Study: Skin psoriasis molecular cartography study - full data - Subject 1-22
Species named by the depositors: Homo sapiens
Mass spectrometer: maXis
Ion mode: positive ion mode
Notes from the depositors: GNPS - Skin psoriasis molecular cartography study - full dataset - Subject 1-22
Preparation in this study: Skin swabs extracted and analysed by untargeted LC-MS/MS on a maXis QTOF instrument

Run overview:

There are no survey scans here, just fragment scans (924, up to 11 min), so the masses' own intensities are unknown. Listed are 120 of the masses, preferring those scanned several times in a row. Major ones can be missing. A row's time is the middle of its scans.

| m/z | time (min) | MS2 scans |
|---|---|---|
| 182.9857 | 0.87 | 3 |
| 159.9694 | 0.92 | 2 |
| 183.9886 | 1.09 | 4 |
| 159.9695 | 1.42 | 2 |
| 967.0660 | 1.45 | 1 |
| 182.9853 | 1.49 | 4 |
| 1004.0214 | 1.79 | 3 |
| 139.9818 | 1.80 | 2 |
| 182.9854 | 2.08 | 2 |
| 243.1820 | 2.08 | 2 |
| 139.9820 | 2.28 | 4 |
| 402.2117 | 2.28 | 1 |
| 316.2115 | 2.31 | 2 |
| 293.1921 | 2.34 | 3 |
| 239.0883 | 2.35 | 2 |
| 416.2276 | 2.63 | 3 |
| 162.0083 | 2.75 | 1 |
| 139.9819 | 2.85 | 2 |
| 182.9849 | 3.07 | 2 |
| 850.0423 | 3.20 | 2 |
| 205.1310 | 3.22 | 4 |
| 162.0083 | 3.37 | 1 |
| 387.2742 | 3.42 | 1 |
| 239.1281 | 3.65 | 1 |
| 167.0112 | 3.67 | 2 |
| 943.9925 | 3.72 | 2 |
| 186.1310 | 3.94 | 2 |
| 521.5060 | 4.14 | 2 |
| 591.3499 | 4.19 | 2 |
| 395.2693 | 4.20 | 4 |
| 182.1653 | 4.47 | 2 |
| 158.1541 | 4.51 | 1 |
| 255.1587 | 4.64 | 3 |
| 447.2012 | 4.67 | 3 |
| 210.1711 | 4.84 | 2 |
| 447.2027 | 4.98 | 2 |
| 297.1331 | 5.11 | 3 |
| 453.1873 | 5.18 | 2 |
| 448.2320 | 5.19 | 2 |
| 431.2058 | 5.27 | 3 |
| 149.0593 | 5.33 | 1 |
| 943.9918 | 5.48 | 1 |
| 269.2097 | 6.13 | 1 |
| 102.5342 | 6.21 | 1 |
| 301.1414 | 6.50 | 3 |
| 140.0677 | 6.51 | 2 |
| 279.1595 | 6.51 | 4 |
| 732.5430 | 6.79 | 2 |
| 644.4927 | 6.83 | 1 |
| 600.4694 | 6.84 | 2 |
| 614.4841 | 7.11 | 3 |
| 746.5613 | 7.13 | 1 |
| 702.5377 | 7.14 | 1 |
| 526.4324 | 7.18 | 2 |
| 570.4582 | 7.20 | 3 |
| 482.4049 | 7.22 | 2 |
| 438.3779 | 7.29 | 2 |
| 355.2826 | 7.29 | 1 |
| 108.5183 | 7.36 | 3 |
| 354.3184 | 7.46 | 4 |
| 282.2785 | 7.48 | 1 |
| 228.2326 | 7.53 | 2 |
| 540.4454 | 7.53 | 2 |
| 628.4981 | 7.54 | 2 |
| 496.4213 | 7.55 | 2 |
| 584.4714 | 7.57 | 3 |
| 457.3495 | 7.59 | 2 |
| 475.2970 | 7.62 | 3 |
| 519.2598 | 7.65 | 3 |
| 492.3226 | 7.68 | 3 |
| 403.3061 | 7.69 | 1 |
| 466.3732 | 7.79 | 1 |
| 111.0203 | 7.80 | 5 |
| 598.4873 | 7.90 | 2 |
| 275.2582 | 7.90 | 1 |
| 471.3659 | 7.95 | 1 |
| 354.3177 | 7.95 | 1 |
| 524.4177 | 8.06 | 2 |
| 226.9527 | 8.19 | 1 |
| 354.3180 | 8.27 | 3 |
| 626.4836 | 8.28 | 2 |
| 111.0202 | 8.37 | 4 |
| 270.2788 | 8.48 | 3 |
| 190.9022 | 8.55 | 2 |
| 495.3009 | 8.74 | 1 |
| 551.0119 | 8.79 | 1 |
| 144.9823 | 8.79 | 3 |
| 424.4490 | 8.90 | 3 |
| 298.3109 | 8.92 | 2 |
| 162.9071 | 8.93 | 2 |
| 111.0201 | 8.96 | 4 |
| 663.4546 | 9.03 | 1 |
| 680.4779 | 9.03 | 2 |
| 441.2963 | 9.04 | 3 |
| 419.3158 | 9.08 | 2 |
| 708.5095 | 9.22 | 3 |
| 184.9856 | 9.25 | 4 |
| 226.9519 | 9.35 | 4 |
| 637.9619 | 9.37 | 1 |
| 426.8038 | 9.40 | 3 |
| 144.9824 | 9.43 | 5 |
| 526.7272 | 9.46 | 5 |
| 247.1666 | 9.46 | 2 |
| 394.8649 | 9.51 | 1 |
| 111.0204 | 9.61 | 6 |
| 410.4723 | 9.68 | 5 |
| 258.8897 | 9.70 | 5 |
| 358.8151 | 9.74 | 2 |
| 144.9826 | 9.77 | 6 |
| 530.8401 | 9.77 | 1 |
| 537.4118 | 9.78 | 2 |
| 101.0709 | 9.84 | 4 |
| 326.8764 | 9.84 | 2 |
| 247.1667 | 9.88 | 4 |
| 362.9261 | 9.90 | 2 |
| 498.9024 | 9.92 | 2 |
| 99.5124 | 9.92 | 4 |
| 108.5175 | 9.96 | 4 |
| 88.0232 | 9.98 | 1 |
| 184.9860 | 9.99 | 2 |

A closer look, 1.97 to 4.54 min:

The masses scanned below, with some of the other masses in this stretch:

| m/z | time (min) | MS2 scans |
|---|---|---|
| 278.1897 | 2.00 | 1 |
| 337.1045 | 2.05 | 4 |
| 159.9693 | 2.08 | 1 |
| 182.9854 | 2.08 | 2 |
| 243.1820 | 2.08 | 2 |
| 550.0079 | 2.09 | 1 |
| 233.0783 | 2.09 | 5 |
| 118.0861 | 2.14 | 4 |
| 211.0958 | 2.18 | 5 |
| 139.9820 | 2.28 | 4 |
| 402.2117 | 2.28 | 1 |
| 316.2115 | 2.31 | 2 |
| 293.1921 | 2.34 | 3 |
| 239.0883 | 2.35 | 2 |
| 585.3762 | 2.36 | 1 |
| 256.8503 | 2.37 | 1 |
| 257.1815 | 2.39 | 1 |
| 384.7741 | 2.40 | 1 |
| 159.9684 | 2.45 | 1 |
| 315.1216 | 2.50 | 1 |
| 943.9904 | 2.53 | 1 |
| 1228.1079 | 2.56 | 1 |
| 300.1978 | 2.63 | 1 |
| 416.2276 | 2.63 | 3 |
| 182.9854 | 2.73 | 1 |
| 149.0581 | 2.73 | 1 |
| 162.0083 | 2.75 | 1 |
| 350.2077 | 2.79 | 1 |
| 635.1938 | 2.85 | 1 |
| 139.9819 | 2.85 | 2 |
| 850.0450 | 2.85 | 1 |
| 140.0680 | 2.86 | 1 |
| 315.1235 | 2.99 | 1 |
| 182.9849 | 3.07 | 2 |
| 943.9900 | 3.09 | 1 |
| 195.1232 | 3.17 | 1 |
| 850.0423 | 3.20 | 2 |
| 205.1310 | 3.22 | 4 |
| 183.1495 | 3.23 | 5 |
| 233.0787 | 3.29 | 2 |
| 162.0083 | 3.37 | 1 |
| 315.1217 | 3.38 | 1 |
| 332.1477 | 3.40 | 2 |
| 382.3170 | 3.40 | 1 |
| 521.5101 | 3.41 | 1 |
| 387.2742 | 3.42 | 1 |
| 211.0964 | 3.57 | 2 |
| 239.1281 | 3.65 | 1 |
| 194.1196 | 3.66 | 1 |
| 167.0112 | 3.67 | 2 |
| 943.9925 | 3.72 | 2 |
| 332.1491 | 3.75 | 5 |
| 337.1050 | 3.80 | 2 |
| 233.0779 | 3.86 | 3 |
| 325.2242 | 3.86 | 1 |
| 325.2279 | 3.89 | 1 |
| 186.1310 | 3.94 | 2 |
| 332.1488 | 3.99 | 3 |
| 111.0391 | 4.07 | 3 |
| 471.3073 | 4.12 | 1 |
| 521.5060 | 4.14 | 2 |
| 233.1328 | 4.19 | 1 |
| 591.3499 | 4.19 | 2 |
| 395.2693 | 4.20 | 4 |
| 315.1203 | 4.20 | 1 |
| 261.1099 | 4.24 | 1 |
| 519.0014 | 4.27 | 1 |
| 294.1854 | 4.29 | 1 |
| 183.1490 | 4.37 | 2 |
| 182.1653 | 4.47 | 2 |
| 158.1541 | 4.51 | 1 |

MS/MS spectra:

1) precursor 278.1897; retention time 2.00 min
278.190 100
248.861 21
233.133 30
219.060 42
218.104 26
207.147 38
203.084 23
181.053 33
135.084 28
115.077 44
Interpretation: Ion formula probably C20H24N+. Some main peaks are unassigned, so the spectrum may be mixed.

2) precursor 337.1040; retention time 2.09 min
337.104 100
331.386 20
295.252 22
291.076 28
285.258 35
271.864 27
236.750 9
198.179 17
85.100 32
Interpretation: Ion formula probably C18H18NaO5+. This ion alone may not settle the call.

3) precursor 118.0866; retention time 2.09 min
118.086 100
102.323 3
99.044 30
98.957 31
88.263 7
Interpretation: Ion formula probably C5H12NO2+.

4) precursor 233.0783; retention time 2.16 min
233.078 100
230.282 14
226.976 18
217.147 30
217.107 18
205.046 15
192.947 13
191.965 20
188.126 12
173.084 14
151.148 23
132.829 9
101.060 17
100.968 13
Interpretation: Ion formula probably C11H14NaO4+. This ion alone may not settle the call. Some main peaks are unassigned, so the spectrum may be mixed.

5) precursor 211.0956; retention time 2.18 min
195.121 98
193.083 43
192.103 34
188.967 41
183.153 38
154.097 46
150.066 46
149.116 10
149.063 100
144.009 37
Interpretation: Ion formula probably C11H15O4+. A better scan would help confirm this. Some main peaks are unassigned, so the spectrum may be mixed.

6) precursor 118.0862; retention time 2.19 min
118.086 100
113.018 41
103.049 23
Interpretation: Ion formula probably C5H12NO2+. A better scan would help confirm this.

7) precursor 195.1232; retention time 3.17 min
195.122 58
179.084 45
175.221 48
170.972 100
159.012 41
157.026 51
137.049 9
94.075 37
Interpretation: Ion formula probably C8H19O5+. May be an in-source fragment. Some main peaks are unassigned, so the spectrum may be mixed.

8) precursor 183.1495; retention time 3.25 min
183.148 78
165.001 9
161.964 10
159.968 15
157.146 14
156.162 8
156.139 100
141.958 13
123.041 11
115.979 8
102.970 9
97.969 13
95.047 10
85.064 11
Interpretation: C10H19N2O+; most likely C10H18N2O as [M+H]+. No structure assigned. A better scan would help confirm this. (p = 0.91)

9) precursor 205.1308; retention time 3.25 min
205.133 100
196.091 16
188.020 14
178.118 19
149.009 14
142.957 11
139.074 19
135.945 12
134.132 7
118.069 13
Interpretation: Ion formula probably C10H18N2NaO+. A better scan would help confirm this.

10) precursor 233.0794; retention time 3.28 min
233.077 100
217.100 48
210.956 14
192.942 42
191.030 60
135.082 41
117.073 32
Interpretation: Ion formula probably C11H14NaO4+. A better scan would help confirm this.

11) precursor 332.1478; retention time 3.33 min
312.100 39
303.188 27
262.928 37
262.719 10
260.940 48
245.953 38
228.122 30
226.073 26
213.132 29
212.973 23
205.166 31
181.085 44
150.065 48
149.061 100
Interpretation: Ion formula probably C18H22NO5+. A better scan would help confirm this. Some main peaks are unassigned, so the spectrum may be mixed.

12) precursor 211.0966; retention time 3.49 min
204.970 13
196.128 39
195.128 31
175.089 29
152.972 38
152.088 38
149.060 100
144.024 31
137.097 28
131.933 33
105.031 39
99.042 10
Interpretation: Ion formula probably C11H15O4+. Some main peaks are unassigned, so the spectrum may be mixed.

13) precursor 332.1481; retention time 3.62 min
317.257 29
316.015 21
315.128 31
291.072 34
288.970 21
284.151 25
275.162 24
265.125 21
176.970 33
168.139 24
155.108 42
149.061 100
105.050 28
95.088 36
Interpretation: Composition C18H22NO5+; not identified further. A better scan would help confirm this. Some main peaks are unassigned, so the spectrum may be mixed.

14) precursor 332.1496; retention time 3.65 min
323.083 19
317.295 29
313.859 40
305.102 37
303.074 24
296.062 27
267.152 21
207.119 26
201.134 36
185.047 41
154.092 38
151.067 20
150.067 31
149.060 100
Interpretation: Ion formula probably C18H22NO5+.

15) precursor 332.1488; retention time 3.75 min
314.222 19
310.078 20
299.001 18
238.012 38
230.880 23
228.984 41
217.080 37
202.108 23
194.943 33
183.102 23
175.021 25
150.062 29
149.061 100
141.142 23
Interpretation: Ion formula probably C18H22NO5+. Some main peaks are unassigned, so the spectrum may be mixed.

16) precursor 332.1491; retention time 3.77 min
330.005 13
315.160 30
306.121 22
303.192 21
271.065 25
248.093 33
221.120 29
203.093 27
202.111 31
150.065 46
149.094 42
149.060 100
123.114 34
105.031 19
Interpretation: Ion formula probably C18H22NO5+. Some main peaks are unassigned, so the spectrum may be mixed.

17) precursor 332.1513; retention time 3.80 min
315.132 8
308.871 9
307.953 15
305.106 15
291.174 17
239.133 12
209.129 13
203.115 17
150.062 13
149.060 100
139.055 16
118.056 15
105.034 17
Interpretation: Ion formula probably C18H22NO5+. A better scan would help confirm this. (p = 0.76).
Structure candidates for C18H18O5 [M+NH4]+, most likely first:
  Diethylene glycol dibenzoate, O=C(OCCOCCOC(=O)c1ccccc1)c1ccccc1: 22%
  none of these: 78%

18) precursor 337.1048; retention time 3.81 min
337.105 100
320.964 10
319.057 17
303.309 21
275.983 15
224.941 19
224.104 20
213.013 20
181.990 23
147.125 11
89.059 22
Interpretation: Ion formula probably C18H18NaO5+. This ion alone may not settle the call.

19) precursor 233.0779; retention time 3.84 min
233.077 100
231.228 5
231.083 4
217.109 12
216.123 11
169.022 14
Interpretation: Ion formula probably C11H14NaO4+. This ion alone may not settle the call.

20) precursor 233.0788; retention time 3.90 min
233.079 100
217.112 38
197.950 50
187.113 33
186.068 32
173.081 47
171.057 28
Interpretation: Ion formula probably C11H14NaO4+. This ion alone may not settle the call. Some main peaks are unassigned, so the spectrum may be mixed.

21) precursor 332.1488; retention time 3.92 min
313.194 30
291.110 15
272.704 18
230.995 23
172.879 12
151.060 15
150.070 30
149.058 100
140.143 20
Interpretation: Ion formula probably C18H22NO5+. Some main peaks are unassigned, so the spectrum may be mixed.

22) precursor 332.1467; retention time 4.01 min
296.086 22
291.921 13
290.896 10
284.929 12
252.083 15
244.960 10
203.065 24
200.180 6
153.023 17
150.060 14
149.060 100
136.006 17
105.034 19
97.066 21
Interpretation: Ion formula probably C18H22NO5+. A better scan would help confirm this.

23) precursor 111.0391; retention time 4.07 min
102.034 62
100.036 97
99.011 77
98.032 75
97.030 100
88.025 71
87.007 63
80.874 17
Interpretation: Not annotated.

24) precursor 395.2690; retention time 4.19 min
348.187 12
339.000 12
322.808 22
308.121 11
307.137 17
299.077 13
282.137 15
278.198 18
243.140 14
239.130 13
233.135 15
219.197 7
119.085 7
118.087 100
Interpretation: Ranked ion formulas (unconfirmed): C25H35N2O2+ 0.17.

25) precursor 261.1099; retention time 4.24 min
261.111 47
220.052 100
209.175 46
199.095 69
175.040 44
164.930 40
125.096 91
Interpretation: Ion formula probably C13H18NaO4+. A better scan would help confirm this.

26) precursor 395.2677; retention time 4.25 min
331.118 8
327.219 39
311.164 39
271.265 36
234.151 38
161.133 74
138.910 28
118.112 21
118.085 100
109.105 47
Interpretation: Unassigned.

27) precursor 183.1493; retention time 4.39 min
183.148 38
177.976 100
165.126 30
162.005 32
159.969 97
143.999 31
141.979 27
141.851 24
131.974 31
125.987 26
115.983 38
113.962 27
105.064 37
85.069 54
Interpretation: Ion formula probably C10H19N2O+. A better scan would help confirm this. Some main peaks are unassigned, so the spectrum may be mixed.

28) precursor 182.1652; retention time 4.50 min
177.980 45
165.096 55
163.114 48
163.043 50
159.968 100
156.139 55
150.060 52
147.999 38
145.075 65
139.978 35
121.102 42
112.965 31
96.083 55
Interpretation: Ion formula probably C10H20N3+. A better scan would help confirm this. Some main peaks are unassigned, so the spectrum may be mixed.

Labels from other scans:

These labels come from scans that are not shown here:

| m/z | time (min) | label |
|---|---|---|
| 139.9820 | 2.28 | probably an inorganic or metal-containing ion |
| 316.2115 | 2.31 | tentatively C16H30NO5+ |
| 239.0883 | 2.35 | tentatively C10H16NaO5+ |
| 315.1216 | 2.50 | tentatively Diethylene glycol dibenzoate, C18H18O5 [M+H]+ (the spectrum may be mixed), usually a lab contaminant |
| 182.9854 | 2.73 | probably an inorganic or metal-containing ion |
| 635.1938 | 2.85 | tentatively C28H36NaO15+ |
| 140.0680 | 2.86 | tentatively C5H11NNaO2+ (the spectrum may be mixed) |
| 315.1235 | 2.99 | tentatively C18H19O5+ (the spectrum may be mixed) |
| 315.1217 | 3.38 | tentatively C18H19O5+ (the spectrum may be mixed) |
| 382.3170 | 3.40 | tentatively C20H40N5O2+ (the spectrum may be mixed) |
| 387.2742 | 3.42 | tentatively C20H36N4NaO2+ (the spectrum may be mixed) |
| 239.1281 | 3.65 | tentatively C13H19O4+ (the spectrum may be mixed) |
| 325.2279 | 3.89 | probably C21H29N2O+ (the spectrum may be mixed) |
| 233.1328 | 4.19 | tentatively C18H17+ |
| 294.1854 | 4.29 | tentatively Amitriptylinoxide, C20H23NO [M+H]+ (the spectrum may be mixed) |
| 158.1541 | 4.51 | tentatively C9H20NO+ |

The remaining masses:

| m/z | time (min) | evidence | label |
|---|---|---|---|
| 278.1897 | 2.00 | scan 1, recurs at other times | tentatively C20H24N+ (the spectrum may be mixed) (perhaps background, or a peak's tail) |
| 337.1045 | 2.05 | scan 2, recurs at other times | tentatively C18H18NaO5+ (perhaps background, or a peak's tail) |
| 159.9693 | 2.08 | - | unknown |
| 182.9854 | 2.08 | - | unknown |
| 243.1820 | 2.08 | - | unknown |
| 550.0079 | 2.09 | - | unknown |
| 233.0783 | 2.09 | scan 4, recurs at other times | tentatively C11H14NaO4+ (the spectrum may be mixed) (perhaps background, or a peak's tail) |
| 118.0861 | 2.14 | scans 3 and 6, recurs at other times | tentatively C5H12NO2+ (perhaps background, or a peak's tail) |
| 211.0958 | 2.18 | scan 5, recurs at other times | tentatively C11H15O4+ (the spectrum may be mixed) (perhaps background, or a peak's tail) |
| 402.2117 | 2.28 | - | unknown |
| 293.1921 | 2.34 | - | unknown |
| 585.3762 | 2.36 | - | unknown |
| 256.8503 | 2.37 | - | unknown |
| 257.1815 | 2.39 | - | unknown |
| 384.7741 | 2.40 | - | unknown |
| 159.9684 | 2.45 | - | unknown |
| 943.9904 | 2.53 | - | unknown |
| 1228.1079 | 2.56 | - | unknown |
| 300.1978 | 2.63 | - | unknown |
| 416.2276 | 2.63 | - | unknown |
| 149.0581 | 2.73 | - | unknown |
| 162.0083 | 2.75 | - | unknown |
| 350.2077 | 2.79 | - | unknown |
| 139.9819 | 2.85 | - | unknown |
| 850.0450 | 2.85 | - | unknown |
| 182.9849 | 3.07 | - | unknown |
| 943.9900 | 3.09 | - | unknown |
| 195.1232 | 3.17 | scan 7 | tentatively C8H19O5+ (the spectrum may be mixed) |
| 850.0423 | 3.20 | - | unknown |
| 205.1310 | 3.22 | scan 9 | tentatively C10H18N2NaO+ |
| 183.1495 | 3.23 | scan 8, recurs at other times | probably C10H18N2O [M+H]+ (perhaps background, or a peak's tail) |
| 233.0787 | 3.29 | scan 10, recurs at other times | tentatively C11H14NaO4+ (perhaps background, or a peak's tail) |
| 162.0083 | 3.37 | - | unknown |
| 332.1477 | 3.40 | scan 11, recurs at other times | tentatively C18H22NO5+ (the spectrum may be mixed) (perhaps background, or a peak's tail) |
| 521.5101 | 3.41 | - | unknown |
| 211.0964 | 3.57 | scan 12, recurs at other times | tentatively C11H15O4+ (the spectrum may be mixed) (perhaps background, or a peak's tail) |
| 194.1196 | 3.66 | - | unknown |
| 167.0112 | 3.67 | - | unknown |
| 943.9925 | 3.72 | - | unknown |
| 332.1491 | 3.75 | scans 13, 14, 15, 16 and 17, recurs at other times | probably C18H22NO5+ (the spectrum may be mixed) (perhaps background, or a peak's tail) |
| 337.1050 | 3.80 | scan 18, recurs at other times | tentatively C18H18NaO5+ (perhaps background, or a peak's tail) |
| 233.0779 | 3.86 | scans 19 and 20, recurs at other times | tentatively C11H14NaO4+ (perhaps background, or a peak's tail) |
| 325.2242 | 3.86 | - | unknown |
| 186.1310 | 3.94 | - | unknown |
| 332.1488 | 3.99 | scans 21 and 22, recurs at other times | tentatively C18H22NO5+ (the spectrum may be mixed) (perhaps background, or a peak's tail) |
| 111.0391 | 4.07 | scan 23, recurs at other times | unknown (perhaps background, or a peak's tail) |
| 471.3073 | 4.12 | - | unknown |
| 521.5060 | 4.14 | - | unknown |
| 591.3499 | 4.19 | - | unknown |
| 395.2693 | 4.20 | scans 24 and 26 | unknown |
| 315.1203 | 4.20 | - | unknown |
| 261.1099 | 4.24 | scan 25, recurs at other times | tentatively C13H18NaO4+ (perhaps background, or a peak's tail) |
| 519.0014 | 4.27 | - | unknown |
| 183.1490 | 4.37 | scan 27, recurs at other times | tentatively C10H19N2O+ (the spectrum may be mixed) (perhaps background, or a peak's tail) |
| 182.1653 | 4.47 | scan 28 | tentatively C10H20N3+ (the spectrum may be mixed) |